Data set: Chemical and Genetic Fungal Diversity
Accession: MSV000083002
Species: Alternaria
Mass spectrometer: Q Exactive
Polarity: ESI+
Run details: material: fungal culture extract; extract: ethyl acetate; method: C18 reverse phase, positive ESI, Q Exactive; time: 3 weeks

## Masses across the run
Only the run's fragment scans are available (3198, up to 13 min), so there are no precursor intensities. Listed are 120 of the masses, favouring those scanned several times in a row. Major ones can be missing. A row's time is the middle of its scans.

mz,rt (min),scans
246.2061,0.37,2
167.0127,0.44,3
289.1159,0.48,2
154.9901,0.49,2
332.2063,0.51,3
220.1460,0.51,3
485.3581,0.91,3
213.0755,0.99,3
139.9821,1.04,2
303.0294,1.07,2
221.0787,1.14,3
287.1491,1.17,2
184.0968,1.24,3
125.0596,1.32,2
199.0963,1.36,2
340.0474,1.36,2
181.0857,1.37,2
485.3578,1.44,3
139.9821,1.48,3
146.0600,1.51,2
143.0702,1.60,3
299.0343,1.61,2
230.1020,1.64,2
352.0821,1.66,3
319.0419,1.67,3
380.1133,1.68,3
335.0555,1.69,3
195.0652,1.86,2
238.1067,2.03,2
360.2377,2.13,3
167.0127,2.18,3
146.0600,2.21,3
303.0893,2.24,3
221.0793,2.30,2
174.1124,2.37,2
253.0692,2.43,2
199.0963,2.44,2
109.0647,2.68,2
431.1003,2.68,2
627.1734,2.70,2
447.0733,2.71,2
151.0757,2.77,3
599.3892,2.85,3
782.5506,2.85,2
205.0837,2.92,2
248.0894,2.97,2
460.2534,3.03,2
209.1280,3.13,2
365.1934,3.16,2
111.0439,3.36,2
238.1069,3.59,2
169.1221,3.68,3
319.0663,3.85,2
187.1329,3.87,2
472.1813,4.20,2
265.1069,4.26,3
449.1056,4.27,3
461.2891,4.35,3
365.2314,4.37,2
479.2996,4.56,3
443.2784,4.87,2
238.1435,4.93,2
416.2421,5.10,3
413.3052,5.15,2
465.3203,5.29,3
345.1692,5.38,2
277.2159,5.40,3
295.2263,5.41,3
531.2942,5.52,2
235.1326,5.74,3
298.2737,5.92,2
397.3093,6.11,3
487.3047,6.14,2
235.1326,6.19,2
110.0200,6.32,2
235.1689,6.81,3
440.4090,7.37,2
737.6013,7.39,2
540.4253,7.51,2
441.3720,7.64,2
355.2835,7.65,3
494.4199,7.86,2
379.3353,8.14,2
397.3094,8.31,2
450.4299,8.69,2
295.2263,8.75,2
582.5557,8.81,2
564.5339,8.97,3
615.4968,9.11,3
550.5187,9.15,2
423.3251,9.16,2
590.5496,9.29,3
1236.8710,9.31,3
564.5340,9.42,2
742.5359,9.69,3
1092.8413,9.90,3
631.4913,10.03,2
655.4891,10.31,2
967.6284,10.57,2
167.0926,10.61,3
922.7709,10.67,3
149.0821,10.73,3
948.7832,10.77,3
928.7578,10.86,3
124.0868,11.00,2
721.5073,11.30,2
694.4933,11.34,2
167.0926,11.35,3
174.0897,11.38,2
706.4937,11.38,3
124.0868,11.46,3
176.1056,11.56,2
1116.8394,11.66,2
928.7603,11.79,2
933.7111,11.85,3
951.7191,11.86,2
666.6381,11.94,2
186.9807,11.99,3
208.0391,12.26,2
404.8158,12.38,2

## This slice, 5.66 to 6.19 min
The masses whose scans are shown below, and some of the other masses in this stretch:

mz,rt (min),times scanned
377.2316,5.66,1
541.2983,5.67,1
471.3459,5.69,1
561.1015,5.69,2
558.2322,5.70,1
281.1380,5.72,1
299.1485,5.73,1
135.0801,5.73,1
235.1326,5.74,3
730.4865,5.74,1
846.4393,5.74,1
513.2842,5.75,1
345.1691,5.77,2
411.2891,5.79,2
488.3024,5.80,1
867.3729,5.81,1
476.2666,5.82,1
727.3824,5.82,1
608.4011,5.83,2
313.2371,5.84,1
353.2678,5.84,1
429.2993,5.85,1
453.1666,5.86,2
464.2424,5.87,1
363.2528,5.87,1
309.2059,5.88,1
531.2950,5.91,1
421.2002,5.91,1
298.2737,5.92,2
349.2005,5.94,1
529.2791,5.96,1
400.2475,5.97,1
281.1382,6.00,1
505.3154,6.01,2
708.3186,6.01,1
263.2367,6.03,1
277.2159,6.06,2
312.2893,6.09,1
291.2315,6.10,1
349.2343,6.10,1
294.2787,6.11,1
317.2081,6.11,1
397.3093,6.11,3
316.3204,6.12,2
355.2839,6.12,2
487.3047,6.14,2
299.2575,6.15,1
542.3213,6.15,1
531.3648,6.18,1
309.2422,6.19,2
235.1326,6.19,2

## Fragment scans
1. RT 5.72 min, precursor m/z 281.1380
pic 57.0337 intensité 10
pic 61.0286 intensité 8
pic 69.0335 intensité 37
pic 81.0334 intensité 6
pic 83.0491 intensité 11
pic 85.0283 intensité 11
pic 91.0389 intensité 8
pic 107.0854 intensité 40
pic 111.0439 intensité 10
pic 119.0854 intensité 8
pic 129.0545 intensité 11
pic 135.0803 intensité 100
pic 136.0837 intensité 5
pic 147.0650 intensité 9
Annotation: Ion formula C15H21O5+; adduct and structure open. (p = 1.00).
Peaks:
  m/z 147.0650 C6H11O4+ (C9H10O lost)
  m/z 135.0803 C9H11O+ (C6H10O4 lost)
  m/z 129.0545 C6H9O3+ (C9H12O2 lost)
  m/z 119.0854 C9H11+ (C6H10O5 lost)
  m/z 111.0439 C6H7O2+ (C9H14O3 lost)
  m/z 107.0854 C8H11+ (C7H10O5 lost)
  m/z 91.0389 C3H7O3+ (C12H14O2 lost)
  m/z 85.0283 C4H5O2+ (C11H16O3 lost)
  m/z 83.0491 C5H7O+ (C10H14O4 lost)
  m/z 81.0334 C5H5O+
  m/z 69.0335 C4H5O+
  m/z 61.0286 C2H5O2+
  m/z 57.0337 C3H5O+
Candidates for C15H22O6 [M+H-H2O]+, with the chance of each:
  Cc1ccc(C2OC(CO)C(O)C(C(O)CO)O2)cc1C (27%)
  Cc1ccc(C2OCC(O)C(C(O)C(O)CO)O2)cc1C (9%)
  Cc1ccc(C2OCC(O)C(C(O)C(O)CO)O2)c(C)c1 (7%)
  something else (57%)

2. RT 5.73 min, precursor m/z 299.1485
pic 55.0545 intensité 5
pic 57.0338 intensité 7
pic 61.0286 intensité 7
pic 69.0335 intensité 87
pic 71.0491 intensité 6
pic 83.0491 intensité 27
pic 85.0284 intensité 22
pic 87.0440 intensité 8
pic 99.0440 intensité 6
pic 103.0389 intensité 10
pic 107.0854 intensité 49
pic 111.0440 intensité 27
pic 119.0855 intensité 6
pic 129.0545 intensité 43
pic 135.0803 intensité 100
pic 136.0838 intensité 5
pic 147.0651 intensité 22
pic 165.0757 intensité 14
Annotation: C15H23O6+; most likely C15H22O6 as [M+H]+. No structure assigned. (p = 0.98).
Peaks:
  m/z 165.0757 C6H13O5+ (C9H10O lost)
  m/z 147.0651 C6H11O4+ (C9H12O2 lost)
  m/z 135.0803 C9H11O+ (C6H12O5 lost)
  m/z 129.0545 C6H9O3+ (C9H14O3 lost)
  m/z 119.0855 C9H11+ (C6H12O6 lost)
  m/z 111.0440 C6H7O2+ (C9H16O4 lost)
  m/z 107.0854 C8H11+ (C7H12O6 lost)
  m/z 103.0389 C4H7O3+ (C11H16O3 lost)
  m/z 99.0440 C5H7O2+
  m/z 87.0440 C4H7O2+
  m/z 85.0284 C4H5O2+
  m/z 83.0491 C5H7O+
  m/z 71.0491 C4H7O+
  m/z 69.0335 C4H5O+
  m/z 61.0286 C2H5O2+
  m/z 57.0338 C3H5O+
  m/z 55.0545 C4H7+
Candidates for C15H22O6 [M+H]+, with the chance of each:
  Cc1ccc(C2OCC(O)C(C(O)C(O)CO)O2)cc1C (14%)
  Cc1ccc(C2OC(CO)C(O)C(C(O)CO)O2)cc1C (11%)
  Cc1ccc(C2OCC(O)C(C(O)C(O)CO)O2)c(C)c1 (5%)
  something else (70%)

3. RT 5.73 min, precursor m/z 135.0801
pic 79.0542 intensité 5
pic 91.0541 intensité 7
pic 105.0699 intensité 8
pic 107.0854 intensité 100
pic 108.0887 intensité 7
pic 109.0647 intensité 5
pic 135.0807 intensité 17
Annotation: Ion formula C9H11O+; adduct and structure open. (p = 1.00). Likely class: Benzene and substituted derivatives.
Peaks:
  m/z 135.0807 C9H11O+ precursor
  m/z 109.0647 C7H9O+ (C2H2 lost)
  m/z 107.0854 C8H11+ (CO lost)
  m/z 105.0699 C8H9+ (CH2O lost)
  m/z 91.0541 C7H7+ (C2H4O lost)
  m/z 79.0542 C6H7+ (C3H4O lost)

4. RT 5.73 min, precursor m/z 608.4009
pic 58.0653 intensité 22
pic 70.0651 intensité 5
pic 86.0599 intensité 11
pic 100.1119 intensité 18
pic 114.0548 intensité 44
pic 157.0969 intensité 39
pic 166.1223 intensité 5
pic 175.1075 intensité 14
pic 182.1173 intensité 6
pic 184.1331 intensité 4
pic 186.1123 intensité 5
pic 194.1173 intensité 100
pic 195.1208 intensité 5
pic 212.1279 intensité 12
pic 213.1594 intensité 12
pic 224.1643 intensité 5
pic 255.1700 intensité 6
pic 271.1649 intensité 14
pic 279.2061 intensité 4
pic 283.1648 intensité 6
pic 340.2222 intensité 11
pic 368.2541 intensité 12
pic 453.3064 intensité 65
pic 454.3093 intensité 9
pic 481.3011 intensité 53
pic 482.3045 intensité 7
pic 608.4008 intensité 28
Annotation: C31H54N5O7+; most likely C31H53N5O7 as [M+H]+. No structure assigned. (p = 1.00). Likely class: Peptidomimetics.
Peaks:
  m/z 608.4008 C31H54N5O7+ precursor
  m/z 481.3011 C24H41N4O6+ (C7H13NO lost)
  m/z 453.3064 C23H41N4O5+ (C8H13NO2 lost)
  m/z 368.2541 C19H34N3O4+
  m/z 340.2222 C17H30N3O4+
  m/z 283.1648 C14H23N2O4+
  m/z 279.2061 C16H27N2O2+
  m/z 271.1649 C13H23N2O4+
  m/z 255.1700 C13H23N2O3+
  m/z 224.1643 C13H22NO2+
  m/z 213.1594 C11H21N2O2+
  m/z 212.1279 C11H18NO3+
  m/z 194.1173 C11H16NO2+
  m/z 186.1123 C9H16NO3+
  m/z 184.1331 C10H18NO2+
  m/z 182.1173 C10H16NO2+
  m/z 175.1075 C7H15N2O3+
  m/z 166.1223 C10H16NO+
  m/z 157.0969 C7H13N2O2+
  m/z 114.0548 C5H8NO2+
  m/z 100.1119 C6H14N+
  m/z 86.0599 C4H8NO+
  m/z 70.0651 C4H8N+
  m/z 58.0653 C3H8N+
Candidates for C31H53N5O7 [M+H]+, with the chance of each:
  CCC(C)C1NC(=O)C2CCCN2C(=O)C(C(C)CC)OC(=O)CCNC(=O)C(C)N(C)C(=O)C(C(C)CC)N(C)C1=O (7%)
  CCC(C)C1N=C(O)C2CCCN2C(=O)C(CC(C)C)OC(=O)CCN=C(O)C(C)N(C)C(=O)C(C(C)CC)N(C)C1=O (6%)
  something else (87%)

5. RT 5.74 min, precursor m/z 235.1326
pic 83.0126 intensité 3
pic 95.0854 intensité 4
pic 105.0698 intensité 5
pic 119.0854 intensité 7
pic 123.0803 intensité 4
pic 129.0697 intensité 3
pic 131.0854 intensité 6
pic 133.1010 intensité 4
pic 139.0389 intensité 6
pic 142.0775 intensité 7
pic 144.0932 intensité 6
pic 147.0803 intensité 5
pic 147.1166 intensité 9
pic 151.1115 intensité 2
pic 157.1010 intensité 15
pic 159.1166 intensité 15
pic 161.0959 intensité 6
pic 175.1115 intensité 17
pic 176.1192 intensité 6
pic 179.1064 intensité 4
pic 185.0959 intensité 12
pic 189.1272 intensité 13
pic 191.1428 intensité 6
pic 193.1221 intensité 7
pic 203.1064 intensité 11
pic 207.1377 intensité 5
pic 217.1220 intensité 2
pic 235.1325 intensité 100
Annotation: Ion formula C14H19O3+; adduct and structure open. (p = 1.00).
Peaks:
  m/z 235.1325 C14H19O3+ precursor
  m/z 217.1220 C14H17O2+ (H2O lost)
  m/z 207.1377 C13H19O2+ (CO lost)
  m/z 203.1064 C13H15O2+ (CH4O lost)
  m/z 193.1221 C12H17O2+ (C2H2O lost)
  m/z 191.1428 C13H19O+ (CO2 lost)
  m/z 189.1272 C13H17O+ (CH2O2 lost)
  m/z 185.0959 C13H13O+
  m/z 179.1064 C11H15O2+ (C3H4O lost)
  m/z 176.1192 C12H16O+•
  m/z 175.1115 C12H15O+ (C2H4O2 lost)
  m/z 161.0959 C11H13O+ (C3H6O2 lost)
  m/z 159.1166 C12H15+ (C2H4O3 lost)
  m/z 157.1010 C12H13+ (C2H6O3 lost)
  m/z 151.1115 C10H15O+ (C4H4O2 lost)
  m/z 147.1166 C11H15+ (C3H4O3 lost)
  m/z 147.0803 C10H11O+ (C4H8O2 lost)
  m/z 144.0932 C11H12+•
  m/z 142.0775 C11H10+•
  m/z 139.0389 C7H7O3+ (C7H12 lost)
  m/z 133.1010 C10H13+ (C4H6O3 lost)
  m/z 131.0854 C10H11+ (C4H8O3 lost)
  m/z 129.0697 C10H9+ (C4H10O3 lost)
  m/z 123.0803 C8H11O+ (C6H8O2 lost)
  m/z 119.0854 C9H11+ (C5H8O3 lost)
  m/z 105.0698 C8H9+ (C6H10O3 lost)
  m/z 95.0854 C7H11+ (C7H8O3 lost)
  m/z 83.0126 C4H3O2+ (C10H16O lost)

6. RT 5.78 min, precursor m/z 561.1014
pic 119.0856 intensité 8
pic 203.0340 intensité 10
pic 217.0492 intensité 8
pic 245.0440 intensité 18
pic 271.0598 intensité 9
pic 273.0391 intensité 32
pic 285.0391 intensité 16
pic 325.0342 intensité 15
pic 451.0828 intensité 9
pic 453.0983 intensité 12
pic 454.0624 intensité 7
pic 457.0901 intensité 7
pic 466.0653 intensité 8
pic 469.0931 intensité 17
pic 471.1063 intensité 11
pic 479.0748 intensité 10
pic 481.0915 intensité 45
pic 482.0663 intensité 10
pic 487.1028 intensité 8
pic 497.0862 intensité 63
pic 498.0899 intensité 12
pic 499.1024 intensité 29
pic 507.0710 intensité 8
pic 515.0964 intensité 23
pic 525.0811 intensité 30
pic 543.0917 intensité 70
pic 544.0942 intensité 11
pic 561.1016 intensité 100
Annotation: C29H21O12+; most likely C29H20O12 as [M+H]+. No structure assigned. (p = 0.98).
Peaks:
  m/z 561.1016 C29H21O12+ precursor
  m/z 543.0917 C29H19O11+ (H2O lost)
  m/z 525.0811 C29H17O10+ (2 H2O lost)
  m/z 515.0964 C28H19O10+ (CH2O2 lost)
  m/z 507.0710 C29H15O9+ (3 H2O lost)
  m/z 499.1024 C28H19O9+ (CH2O3 lost)
  m/z 497.0862 C28H17O9+ (CH2O2 + H2O lost)
  m/z 487.1028 C27H19O9+ (C2H2O3 lost)
  m/z 481.0915 C28H17O8+ (CH4O4 lost)
  m/z 479.0748 C28H15O8+
  m/z 471.1063 C27H19O8+ (C2H2O4 lost)
  m/z 457.0901 C26H17O8+ (C3H4O4 lost)
  m/z 325.0342 C17H9O7+
  m/z 285.0391 C15H9O6+
  m/z 273.0391 C14H9O6+
  m/z 271.0598 C15H11O5+
  m/z 245.0440 C13H9O5+
  m/z 217.0492 C12H9O4+
  m/z 203.0340 C11H7O4+
  m/z 119.0856 C9H11+
Candidates for C29H20O12 [M+H]+, with the chance of each:
  Alternarlactone B, COc1cc(O)c2c(c1)C1=CC(=O)C3(O)Oc4c(O)cc5oc(=O)c6c(O)cc(OC)cc6c5c4C3C1(C)OC2=O (13%)
  Verrulactone E, COc1cc(O)c2c(c1)C1=CC(=O)C3(O)c4c(OC)cc(O)c5c(=O)oc6cc(O)c(O)c(c6c45)C3C1(C)OC2=O (10%)
  something else (77%)

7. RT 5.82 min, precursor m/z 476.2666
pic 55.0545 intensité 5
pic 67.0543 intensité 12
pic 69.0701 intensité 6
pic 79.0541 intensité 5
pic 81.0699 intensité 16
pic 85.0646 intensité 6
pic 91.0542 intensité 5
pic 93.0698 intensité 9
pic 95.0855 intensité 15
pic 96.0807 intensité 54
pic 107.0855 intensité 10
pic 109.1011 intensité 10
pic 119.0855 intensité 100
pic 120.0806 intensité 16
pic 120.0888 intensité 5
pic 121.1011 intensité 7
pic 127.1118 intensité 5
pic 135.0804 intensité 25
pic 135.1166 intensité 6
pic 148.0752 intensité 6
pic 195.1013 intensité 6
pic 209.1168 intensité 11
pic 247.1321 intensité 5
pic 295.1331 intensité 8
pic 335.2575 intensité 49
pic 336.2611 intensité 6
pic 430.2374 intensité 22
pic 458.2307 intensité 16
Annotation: By mass alone: 135.1166 C10H15+, 135.0804 C9H11O+, 127.1118 C8H15O+, 121.1011 C9H13+, 120.0806 C8H10N+, 119.0855 C9H11+, 109.1011 C8H13+, 107.0855 C8H11+, 96.0807 C6H10N+, 95.0855 C7H11+, 93.0698 C7H9+, 85.0646 C5H9O+, 81.0699 C6H9+, 79.0541 C6H7+, 69.0701 C5H9+, 67.0543 C5H7+. Candidate ion formulas, none certain: C23H42NO7S+, score 0.41.

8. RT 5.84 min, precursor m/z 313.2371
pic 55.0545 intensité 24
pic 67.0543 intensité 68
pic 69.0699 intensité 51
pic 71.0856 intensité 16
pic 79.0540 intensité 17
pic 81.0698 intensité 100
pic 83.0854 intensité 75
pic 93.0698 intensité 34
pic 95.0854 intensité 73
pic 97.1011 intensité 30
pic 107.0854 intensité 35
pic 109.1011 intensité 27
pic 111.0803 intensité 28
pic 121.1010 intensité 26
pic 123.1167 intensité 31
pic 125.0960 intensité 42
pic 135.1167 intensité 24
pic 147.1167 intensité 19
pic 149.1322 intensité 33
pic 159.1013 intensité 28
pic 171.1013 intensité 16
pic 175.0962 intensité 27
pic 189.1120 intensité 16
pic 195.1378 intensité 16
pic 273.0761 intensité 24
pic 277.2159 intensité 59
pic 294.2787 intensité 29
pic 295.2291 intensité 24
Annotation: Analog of FA 18:2;O; mass difference +15.9949, +O. 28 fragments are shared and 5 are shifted. So [M+H]+ of C18H32O4. The scaffold is a hypothesis.
Peaks:
  m/z 277.2159 C18H29O2+ (2 H2O lost)
  m/z 189.1120 C9H17O4+ (C9H16 lost)
  m/z 149.1322 C11H17+ (C7H16O4 lost)
  m/z 147.1167 C11H15+
  m/z 135.1167 C10H15+ (C8H18O4 lost)
  m/z 125.0960 C8H13O+ (C10H20O3 lost)
  m/z 123.1167 C9H15+ (C9H18O4 lost)
  m/z 121.1010 C9H13+ (C9H20O4 lost)
  m/z 111.0803 C7H11O+
  m/z 109.1011 C8H13+
  m/z 107.0854 C8H11+
  m/z 97.1011 C7H13+
  m/z 95.0854 C7H11+
  m/z 93.0698 C7H9+
  m/z 83.0854 C6H11+
  m/z 81.0698 C6H9+
  m/z 79.0540 C6H7+
  m/z 71.0856 C5H11+
  m/z 69.0699 C5H9+
  m/z 67.0543 C5H7+
  m/z 55.0545 C4H7+

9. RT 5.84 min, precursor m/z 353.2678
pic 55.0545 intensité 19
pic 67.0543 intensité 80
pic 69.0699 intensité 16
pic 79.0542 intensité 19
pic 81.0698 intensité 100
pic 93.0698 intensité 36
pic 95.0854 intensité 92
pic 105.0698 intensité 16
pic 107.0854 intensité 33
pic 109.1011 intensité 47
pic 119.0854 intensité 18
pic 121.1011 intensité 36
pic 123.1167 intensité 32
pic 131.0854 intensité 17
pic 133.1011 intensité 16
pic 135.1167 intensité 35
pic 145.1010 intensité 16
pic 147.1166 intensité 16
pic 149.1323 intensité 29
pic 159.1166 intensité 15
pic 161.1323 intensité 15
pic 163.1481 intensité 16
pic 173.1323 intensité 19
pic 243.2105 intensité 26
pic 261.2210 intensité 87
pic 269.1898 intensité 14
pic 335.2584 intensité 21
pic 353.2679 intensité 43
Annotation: Lipid MG 18:3 (C21H36O4, [M+H]+); chains and positions are not fixed. (p = 0.93).
Peaks:
  m/z 353.2679 C21H37O4+ precursor
  m/z 335.2584 C21H35O3+ (H2O lost)
  m/z 269.1898 C19H25O+
  m/z 261.2210 C18H29O+ (C3H8O3 lost)
  m/z 243.2105 C18H27+
  m/z 173.1323 C13H17+
  m/z 163.1481 C12H19+ (C9H18O4 lost)
  m/z 161.1323 C12H17+ (C9H20O4 lost)
  m/z 159.1166 C12H15+
  m/z 149.1323 C11H17+
  m/z 147.1166 C11H15+
  m/z 145.1010 C11H13+
  m/z 135.1167 C10H15+
  m/z 133.1011 C10H13+
  m/z 131.0854 C10H11+
  m/z 123.1167 C9H15+
  m/z 121.1011 C9H13+
  m/z 119.0854 C9H11+
  m/z 109.1011 C8H13+
  m/z 107.0854 C8H11+
  m/z 105.0698 C8H9+
  m/z 95.0854 C7H11+
  m/z 93.0698 C7H9+
  m/z 81.0698 C6H9+
  m/z 79.0542 C6H7+
  m/z 69.0699 C5H9+
  m/z 67.0543 C5H7+
  m/z 55.0545 C4H7+

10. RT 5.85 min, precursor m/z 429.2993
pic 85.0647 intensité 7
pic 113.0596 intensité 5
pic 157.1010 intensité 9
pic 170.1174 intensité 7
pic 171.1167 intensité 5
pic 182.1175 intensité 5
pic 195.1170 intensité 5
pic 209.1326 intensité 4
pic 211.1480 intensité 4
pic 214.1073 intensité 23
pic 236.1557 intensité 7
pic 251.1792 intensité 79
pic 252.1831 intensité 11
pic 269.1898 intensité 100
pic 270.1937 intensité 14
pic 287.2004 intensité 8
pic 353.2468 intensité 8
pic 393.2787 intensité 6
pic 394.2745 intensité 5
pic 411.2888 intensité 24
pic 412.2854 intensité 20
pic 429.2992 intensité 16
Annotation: Ion formula C27H41O4+; adduct and structure open. (p = 0.99). Likely class: Steroids and steroid derivatives.
Peaks:
  m/z 429.2992 C27H41O4+ precursor
  m/z 411.2888 C27H39O3+ (H2O lost)
  m/z 393.2787 C27H37O2+ (2 H2O lost)
  m/z 353.2468 C24H33O2+ (C3H8O2 lost)
  m/z 287.2004 C19H27O2+ (C8H14O2 lost)
  m/z 269.1898 C19H25O+ (C8H16O3 lost)
  m/z 251.1792 C19H23+ (C8H18O4 lost)
  m/z 211.1480 C16H19+
  m/z 209.1326 C16H17+
  m/z 195.1170 C15H15+
  m/z 171.1167 C13H15+
  m/z 157.1010 C12H13+
  m/z 113.0596 C6H9O2+
  m/z 85.0647 C5H9O+

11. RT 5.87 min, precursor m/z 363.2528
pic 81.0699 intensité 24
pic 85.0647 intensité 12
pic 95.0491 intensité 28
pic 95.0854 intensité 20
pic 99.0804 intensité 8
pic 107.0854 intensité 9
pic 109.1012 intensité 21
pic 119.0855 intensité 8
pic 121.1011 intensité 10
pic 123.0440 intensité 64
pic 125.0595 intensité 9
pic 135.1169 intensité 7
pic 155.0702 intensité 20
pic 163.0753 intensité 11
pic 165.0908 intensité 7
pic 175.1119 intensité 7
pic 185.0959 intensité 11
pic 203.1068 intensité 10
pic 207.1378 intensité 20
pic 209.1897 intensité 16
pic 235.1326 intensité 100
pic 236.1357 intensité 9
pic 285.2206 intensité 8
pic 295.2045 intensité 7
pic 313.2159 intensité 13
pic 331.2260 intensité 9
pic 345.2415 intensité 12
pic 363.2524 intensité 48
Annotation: Ion formula C22H35O4+; adduct and structure open. (p = 1.00). Likely class: Prenol lipids.
Peaks:
  m/z 363.2524 C22H35O4+ precursor
  m/z 345.2415 C22H33O3+ (H2O lost)
  m/z 331.2260 C21H31O3+ (CH4O lost)
  m/z 313.2159 C21H29O2+
  m/z 295.2045 C21H27O+
  m/z 285.2206 C20H29O+ (C2H6O3 lost)
  m/z 235.1326 C14H19O3+ (C8H16O lost)
  m/z 209.1897 C14H25O+ (C8H10O3 lost)
  m/z 207.1378 C13H19O2+ (C9H16O2 lost)
  m/z 203.1068 C13H15O2+ (C9H20O2 lost)
  m/z 185.0959 C13H13O+
  m/z 175.1119 C12H15O+ (C10H20O3 lost)
  m/z 165.0908 C10H13O2+ (C12H22O2 lost)
  m/z 163.0753 C10H11O2+
  m/z 155.0702 C8H11O3+
  m/z 135.1169 C10H15+
  m/z 125.0595 C7H9O2+
  m/z 123.0440 C7H7O2+
  m/z 121.1011 C9H13+
  m/z 119.0855 C9H11+
  m/z 109.1012 C8H13+
  m/z 107.0854 C8H11+
  m/z 99.0804 C6H11O+
  m/z 95.0854 C7H11+
  m/z 95.0491 C6H7O+
  m/z 85.0647 C5H9O+
  m/z 81.0699 C6H9+

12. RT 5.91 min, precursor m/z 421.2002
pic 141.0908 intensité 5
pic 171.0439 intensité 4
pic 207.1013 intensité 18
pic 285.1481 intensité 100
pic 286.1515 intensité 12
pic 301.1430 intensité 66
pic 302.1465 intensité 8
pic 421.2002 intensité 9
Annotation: Best ion formula, uncertain: C26H29O5+. (p = 0.68).
Peaks:
  m/z 421.2002 C26H29O5+ precursor
  m/z 301.1430 C18H21O4+ (C8H8O lost)
  m/z 285.1481 C18H21O3+ (C8H8O2 lost)
  m/z 207.1013 C12H15O3+
  m/z 171.0439 C11H7O2+
  m/z 141.0908 C8H13O2+

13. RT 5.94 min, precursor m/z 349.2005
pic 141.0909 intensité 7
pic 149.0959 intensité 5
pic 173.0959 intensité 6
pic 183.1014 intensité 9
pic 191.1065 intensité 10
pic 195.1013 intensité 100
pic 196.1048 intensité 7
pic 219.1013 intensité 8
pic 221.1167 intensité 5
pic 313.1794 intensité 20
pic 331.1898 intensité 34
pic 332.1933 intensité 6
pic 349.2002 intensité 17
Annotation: Ion formula C20H29O5+; adduct and structure open. (p = 1.00).
Peaks:
  m/z 349.2002 C20H29O5+ precursor
  m/z 331.1898 C20H27O4+ (H2O lost)
  m/z 313.1794 C20H25O3+ (2 H2O lost)
  m/z 221.1167 C13H17O3+ (C7H12O2 lost)
  m/z 219.1013 C13H15O3+ (C7H14O2 lost)
  m/z 195.1013 C11H15O3+ (C9H14O2 lost)
  m/z 191.1065 C12H15O2+ (C8H14O3 lost)
  m/z 183.1014 C10H15O3+ (C10H14O2 lost)
  m/z 173.0959 C12H13O+ (C8H16O4 lost)
  m/z 149.0959 C10H13O+
  m/z 141.0909 C8H13O2+

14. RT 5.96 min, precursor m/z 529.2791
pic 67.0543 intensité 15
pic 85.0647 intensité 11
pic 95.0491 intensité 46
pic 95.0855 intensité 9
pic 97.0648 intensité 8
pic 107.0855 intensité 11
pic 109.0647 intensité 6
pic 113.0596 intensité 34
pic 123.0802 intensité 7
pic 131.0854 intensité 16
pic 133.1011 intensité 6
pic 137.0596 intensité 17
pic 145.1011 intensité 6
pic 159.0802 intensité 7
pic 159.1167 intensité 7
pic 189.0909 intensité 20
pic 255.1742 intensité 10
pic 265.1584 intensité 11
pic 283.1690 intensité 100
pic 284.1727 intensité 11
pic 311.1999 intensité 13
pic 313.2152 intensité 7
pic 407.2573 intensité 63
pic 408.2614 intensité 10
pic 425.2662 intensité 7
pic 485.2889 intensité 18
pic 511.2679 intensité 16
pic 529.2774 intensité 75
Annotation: Ion formula C30H41O8+; adduct and structure open. (p = 0.97). Likely class: Steroids and steroid derivatives.
Peaks:
  m/z 529.2774 C30H41O8+ precursor
  m/z 511.2679 C30H39O7+ (H2O lost)
  m/z 485.2889 C29H41O6+ (CO2 lost)
  m/z 407.2573 C27H35O3+ (C3H6O5 lost)
  m/z 313.2152 C21H29O2+
  m/z 311.1999 C21H27O2+
  m/z 283.1690 C19H23O2+
  m/z 265.1584 C19H21O+
  m/z 255.1742 C18H23O+
  m/z 189.0909 C12H13O2+
  m/z 159.1167 C12H15+
  m/z 159.0802 C11H11O+
  m/z 145.1011 C11H13+
  m/z 137.0596 C8H9O2+
  m/z 133.1011 C10H13+
  m/z 131.0854 C10H11+
  m/z 123.0802 C8H11O+
  m/z 113.0596 C6H9O2+
  m/z 109.0647 C7H9O+
  m/z 107.0855 C8H11+
  m/z 97.0648 C6H9O+
  m/z 95.0855 C7H11+
  m/z 95.0491 C6H7O+
  m/z 85.0647 C5H9O+
  m/z 67.0543 C5H7+

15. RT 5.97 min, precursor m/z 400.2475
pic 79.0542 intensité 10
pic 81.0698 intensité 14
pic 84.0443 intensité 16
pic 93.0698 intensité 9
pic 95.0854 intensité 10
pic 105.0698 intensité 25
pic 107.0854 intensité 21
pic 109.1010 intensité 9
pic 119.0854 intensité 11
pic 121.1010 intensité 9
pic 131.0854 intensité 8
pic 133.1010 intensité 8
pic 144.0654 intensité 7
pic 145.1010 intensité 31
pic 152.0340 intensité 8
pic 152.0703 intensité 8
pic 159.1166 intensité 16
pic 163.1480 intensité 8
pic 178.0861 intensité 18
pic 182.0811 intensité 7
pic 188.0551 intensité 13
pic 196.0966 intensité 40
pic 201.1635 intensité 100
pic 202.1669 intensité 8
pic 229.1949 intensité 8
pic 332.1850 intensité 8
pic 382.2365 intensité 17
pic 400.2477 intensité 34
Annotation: Level 3: C24H33NO4 | [M+H]+ | Altersetin or isomer | CC1CCC2C(C=CC(C=CC=CC)C2(C)C(O)=C2C(=O)C(C(C)O)N=C2O)C1 Alternative with the same formula: CC=CC=CC1C=CC2CC(C)CCC2C1(C)C(=O)c1c(O)[nH]c(C(C)O)c1O. (Organoheterocyclic compounds / Pyrrolines).
Peaks:
  m/z 400.2477 C24H34NO4+ precursor
  m/z 382.2365 C24H32NO3+ (H2O lost)
  m/z 332.1850 C19H26NO4+ (C5H8 lost)
  m/z 201.1635 C15H21+ (C9H13NO4 lost)
  m/z 196.0966 C10H14NO3+
  m/z 182.0811 C9H12NO3+
  m/z 178.0861 C10H12NO2+
  m/z 163.1480 C12H19+
  m/z 159.1166 C12H15+
  m/z 152.0703 C8H10NO2+
  m/z 152.0340 C7H6NO3+
  m/z 145.1010 C11H13+
  m/z 133.1010 C10H13+
  m/z 131.0854 C10H11+
  m/z 121.1010 C9H13+
  m/z 119.0854 C9H11+
  m/z 109.1010 C8H13+
  m/z 107.0854 C8H11+
  m/z 105.0698 C8H9+
  m/z 95.0854 C7H11+
  m/z 93.0698 C7H9+
  m/z 84.0443 C4H6NO+
  m/z 81.0698 C6H9+
  m/z 79.0542 C6H7+

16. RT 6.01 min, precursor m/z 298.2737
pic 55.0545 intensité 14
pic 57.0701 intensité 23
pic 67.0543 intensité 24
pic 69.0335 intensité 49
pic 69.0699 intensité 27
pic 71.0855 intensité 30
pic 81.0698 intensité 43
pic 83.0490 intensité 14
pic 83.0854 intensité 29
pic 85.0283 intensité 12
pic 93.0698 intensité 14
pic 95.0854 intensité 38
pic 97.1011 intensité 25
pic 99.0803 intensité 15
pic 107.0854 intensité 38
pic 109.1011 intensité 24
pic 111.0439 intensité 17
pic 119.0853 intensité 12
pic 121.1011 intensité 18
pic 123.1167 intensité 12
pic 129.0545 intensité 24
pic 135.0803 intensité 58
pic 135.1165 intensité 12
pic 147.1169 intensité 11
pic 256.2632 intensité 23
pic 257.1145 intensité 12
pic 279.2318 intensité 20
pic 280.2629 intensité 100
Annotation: C18H36NO2+; most likely C18H35NO2 as [M+H]+. No structure assigned. (p = 0.79).
Peaks:
  m/z 280.2629 C18H34NO+ (H2O lost)
  m/z 256.2632 C16H34NO+ (C2H2O lost)
  m/z 147.1169 C11H15+
  m/z 135.1165 C10H15+
  m/z 135.0803 C9H11O+
  m/z 123.1167 C9H15+ (C9H21NO2 lost)
  m/z 121.1011 C9H13+
  m/z 119.0853 C9H11+
  m/z 111.0439 C6H7O2+
  m/z 109.1011 C8H13+ (C10H23NO2 lost)
  m/z 107.0854 C8H11+
  m/z 99.0803 C6H11O+ (C12H25NO lost)
  m/z 97.1011 C7H13+
  m/z 95.0854 C7H11+
  m/z 93.0698 C7H9+
  m/z 85.0283 C4H5O2+
  m/z 83.0854 C6H11+
  m/z 83.0490 C5H7O+
  m/z 81.0698 C6H9+
  m/z 71.0855 C5H11+
  m/z 69.0699 C5H9+
  m/z 69.0335 C4H5O+
  m/z 67.0543 C5H7+
  m/z 57.0701 C4H9+
  m/z 55.0545 C4H7+

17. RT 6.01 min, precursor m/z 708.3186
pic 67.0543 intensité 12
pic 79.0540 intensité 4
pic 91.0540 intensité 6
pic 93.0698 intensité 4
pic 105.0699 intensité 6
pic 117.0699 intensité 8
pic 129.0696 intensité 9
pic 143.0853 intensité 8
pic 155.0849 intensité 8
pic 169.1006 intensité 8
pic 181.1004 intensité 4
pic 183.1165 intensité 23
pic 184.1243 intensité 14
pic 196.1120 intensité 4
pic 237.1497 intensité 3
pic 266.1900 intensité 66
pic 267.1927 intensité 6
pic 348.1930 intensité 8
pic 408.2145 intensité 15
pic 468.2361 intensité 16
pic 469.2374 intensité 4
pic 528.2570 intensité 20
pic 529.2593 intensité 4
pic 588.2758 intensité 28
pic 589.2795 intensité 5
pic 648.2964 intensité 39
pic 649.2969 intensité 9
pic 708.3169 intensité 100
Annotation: Precursor loses C2H4O2 to 648.2964, C6H12O6 to 528.2570. By mass alone: 169.1006 C13H13+, 155.0849 C12H11+, 143.0853 C11H11+, 129.0696 C10H9+, 117.0699 C9H9+, 105.0699 C8H9+, 93.0698 C7H9+, 91.0540 C7H7+, 79.0540 C6H7+, 67.0543 C5H7+.

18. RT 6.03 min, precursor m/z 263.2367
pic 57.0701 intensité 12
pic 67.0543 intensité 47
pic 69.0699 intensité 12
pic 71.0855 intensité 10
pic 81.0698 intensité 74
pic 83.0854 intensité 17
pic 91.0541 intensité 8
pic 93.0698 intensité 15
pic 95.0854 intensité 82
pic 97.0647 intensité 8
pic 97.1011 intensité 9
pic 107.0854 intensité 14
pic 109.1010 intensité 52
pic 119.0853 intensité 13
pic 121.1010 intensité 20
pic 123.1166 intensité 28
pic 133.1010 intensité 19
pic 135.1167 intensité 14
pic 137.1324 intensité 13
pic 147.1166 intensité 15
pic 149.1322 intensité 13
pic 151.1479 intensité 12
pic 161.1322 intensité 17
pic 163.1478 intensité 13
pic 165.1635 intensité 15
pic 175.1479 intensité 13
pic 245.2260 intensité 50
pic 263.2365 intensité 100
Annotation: Ion formula C18H31O+; adduct and structure open. (p = 1.00). Likely class: Fatty Acyls.
Peaks:
  m/z 263.2365 C18H31O+ precursor
  m/z 245.2260 C18H29+ (H2O lost)
  m/z 175.1479 C13H19+ (C5H12O lost)
  m/z 165.1635 C12H21+ (C6H10O lost)
  m/z 163.1478 C12H19+ (C6H12O lost)
  m/z 161.1322 C12H17+ (C6H14O lost)
  m/z 151.1479 C11H19+ (C7H12O lost)
  m/z 149.1322 C11H17+ (C7H14O lost)
  m/z 147.1166 C11H15+ (C7H16O lost)
  m/z 137.1324 C10H17+ (C8H14O lost)
  m/z 135.1167 C10H15+ (C8H16O lost)
  m/z 133.1010 C10H13+ (C8H18O lost)
  m/z 123.1166 C9H15+ (C9H16O lost)
  m/z 121.1010 C9H13+ (C9H18O lost)
  m/z 119.0853 C9H11+ (C9H20O lost)
  m/z 109.1010 C8H13+ (C10H18O lost)
  m/z 107.0854 C8H11+ (C10H20O lost)
  m/z 97.1011 C7H13+ (C11H18O lost)
  m/z 97.0647 C6H9O+ (C12H22 lost)
  m/z 95.0854 C7H11+ (C11H20O lost)
  m/z 93.0698 C7H9+ (C11H22O lost)
  m/z 91.0541 C7H7+ (C11H24O lost)
  m/z 83.0854 C6H11+ (C12H20O lost)
  m/z 81.0698 C6H9+ (C12H22O lost)
  m/z 71.0855 C5H11+ (C13H20O lost)
  m/z 69.0699 C5H9+ (C13H22O lost)
  m/z 67.0543 C5H7+ (C13H24O lost)
  m/z 57.0701 C4H9+

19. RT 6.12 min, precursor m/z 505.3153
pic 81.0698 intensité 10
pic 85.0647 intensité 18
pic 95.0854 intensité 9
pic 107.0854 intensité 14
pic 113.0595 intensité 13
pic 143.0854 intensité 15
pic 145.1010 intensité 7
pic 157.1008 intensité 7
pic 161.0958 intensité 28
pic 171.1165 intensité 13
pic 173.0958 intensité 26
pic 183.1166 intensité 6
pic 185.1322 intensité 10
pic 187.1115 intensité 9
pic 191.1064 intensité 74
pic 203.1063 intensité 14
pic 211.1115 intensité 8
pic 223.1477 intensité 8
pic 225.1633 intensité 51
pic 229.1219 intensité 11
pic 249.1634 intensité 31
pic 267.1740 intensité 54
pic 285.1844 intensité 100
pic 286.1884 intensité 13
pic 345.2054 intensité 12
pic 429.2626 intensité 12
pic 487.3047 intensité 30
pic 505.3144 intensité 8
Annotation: C29H45O7+; most likely C29H44O7 as [M+H]+. No structure assigned. (p = 0.90).
Peaks:
  m/z 505.3144 C29H45O7+ precursor
  m/z 487.3047 C29H43O6+ (H2O lost)
  m/z 429.2626 C26H37O5+ (C3H8O2 lost)
  m/z 345.2054 C21H29O4+ (C8H16O3 lost)
  m/z 285.1844 C19H25O2+
  m/z 267.1740 C19H23O+
  m/z 249.1634 C19H21+
  m/z 229.1219 C15H17O2+
  m/z 225.1633 C17H21+
  m/z 223.1477 C17H19+
  m/z 211.1115 C15H15O+
  m/z 203.1063 C13H15O2+
  m/z 191.1064 C12H15O2+
  m/z 187.1115 C13H15O+
  m/z 185.1322 C14H17+
  m/z 183.1166 C14H15+
  m/z 173.0958 C12H13O+
  m/z 171.1165 C13H15+
  m/z 161.0958 C11H13O+
  m/z 157.1008 C12H13+
  m/z 145.1010 C11H13+
  m/z 143.0854 C11H11+
  m/z 113.0595 C6H9O2+
  m/z 107.0854 C8H11+
  m/z 95.0854 C7H11+
  m/z 85.0647 C5H9O+
  m/z 81.0698 C6H9+

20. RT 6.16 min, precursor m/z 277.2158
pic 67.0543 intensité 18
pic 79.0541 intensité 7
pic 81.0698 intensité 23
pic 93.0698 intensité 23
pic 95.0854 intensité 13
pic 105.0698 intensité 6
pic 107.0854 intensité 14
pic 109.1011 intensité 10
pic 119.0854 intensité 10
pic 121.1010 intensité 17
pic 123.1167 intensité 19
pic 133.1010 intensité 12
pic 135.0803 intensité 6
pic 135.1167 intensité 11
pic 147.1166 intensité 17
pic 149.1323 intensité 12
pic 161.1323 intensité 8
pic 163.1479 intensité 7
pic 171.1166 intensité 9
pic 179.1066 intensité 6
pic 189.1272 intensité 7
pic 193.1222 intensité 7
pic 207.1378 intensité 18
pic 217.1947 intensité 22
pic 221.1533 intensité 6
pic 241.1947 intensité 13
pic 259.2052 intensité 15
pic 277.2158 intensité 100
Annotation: Ion formula C18H29O2+; adduct and structure open. (p = 1.00). Likely class: Fatty Acyls. Possibly formed in the source.
Peaks:
  m/z 277.2158 C18H29O2+ precursor
  m/z 259.2052 C18H27O+ (H2O lost)
  m/z 241.1947 C18H25+ (2 H2O lost)
  m/z 221.1533 C14H21O2+ (C4H8 lost)
  m/z 217.1947 C16H25+ (C2H4O2 lost)
  m/z 207.1378 C13H19O2+ (C5H10 lost)
  m/z 193.1222 C12H17O2+ (C6H12 lost)
  m/z 189.1272 C13H17O+ (C5H12O lost)
  m/z 179.1066 C11H15O2+ (C7H14 lost)
  m/z 163.1479 C12H19+ (C6H10O2 lost)
  m/z 161.1323 C12H17+ (C6H12O2 lost)
  m/z 149.1323 C11H17+ (C7H12O2 lost)
  m/z 147.1166 C11H15+ (C7H14O2 lost)
  m/z 135.1167 C10H15+ (C8H14O2 lost)
  m/z 135.0803 C9H11O+ (C9H18O lost)
  m/z 133.1010 C10H13+ (C8H16O2 lost)
  m/z 123.1167 C9H15+ (C9H14O2 lost)
  m/z 121.1010 C9H13+ (C9H16O2 lost)
  m/z 119.0854 C9H11+ (C9H18O2 lost)
  m/z 109.1011 C8H13+ (C10H16O2 lost)
  m/z 107.0854 C8H11+ (C10H18O2 lost)
  m/z 105.0698 C8H9+ (C10H20O2 lost)
  m/z 95.0854 C7H11+ (C11H18O2 lost)
  m/z 93.0698 C7H9+ (C11H20O2 lost)
  m/z 81.0698 C6H9+ (C12H20O2 lost)
  m/z 79.0541 C6H7+ (C12H22O2 lost)
  m/z 67.0543 C5H7+

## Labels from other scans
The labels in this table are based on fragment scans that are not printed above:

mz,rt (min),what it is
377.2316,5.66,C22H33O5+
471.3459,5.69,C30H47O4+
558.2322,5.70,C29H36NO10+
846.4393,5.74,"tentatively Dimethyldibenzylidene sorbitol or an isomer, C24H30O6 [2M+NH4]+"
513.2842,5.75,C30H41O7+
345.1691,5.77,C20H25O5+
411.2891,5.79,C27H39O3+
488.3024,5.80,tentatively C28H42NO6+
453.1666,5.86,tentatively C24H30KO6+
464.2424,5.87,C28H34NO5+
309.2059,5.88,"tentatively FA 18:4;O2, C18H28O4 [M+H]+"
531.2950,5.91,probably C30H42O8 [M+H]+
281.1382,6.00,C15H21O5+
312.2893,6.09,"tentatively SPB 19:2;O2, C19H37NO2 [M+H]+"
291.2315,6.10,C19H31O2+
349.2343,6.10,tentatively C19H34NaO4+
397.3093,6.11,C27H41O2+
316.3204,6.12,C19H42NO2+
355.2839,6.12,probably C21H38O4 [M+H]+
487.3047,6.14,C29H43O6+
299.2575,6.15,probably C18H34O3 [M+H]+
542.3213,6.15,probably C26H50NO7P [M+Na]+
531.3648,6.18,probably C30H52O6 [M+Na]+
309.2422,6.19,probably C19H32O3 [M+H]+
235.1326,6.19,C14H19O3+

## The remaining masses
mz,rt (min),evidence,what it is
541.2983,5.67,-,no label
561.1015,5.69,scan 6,probably C29H20O12 [M+H]+
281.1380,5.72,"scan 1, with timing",probably [M+H-H2O]+ of the molecule that gives 299.1485 (C15H22O6)
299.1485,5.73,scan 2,probably C15H22O6 [M+H]+
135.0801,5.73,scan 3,C9H11O+
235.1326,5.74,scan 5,C14H19O3+
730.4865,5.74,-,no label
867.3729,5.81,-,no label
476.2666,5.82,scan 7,no label
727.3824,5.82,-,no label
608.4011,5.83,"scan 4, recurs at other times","probably C31H53N5O7 [M+H]+ (perhaps background, or a peak's tail)"
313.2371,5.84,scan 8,probably C18H32O4 [M+H]+
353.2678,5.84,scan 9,"MG 18:3, C21H36O4 [M+H]+"
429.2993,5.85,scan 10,C27H41O4+
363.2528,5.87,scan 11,C22H35O4+
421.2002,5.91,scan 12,tentatively C26H29O5+
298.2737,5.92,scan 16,probably C18H35NO2 [M+H]+
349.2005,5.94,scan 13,C20H29O5+
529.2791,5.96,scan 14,C30H41O8+
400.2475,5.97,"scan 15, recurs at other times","tentatively Altersetin or an isomer, C24H33NO4 [M+H]+ (perhaps background, or a peak's tail)"
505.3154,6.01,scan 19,probably C29H44O7 [M+H]+
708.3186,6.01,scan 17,no label
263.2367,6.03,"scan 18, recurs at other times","C18H31O+ (perhaps background, or a peak's tail)"
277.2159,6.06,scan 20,C18H29O2+
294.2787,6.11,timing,probably [M+H-H2O]+ of the molecule that gives 312.2893 (tentatively SPB 19:2;O2)
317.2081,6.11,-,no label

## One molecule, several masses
- At 5.73 min, 2 masses probably come from one molecule, C15H22O6: 299.1485 [M+H]+ and 281.1380 [M+H-H2O]+.
- At 6.09 min, 2 masses probably come from one molecule, tentatively SPB 19:2;O2 (C19H37NO2): 312.2893 [M+H]+ and 294.2787 [M+H-H2O]+.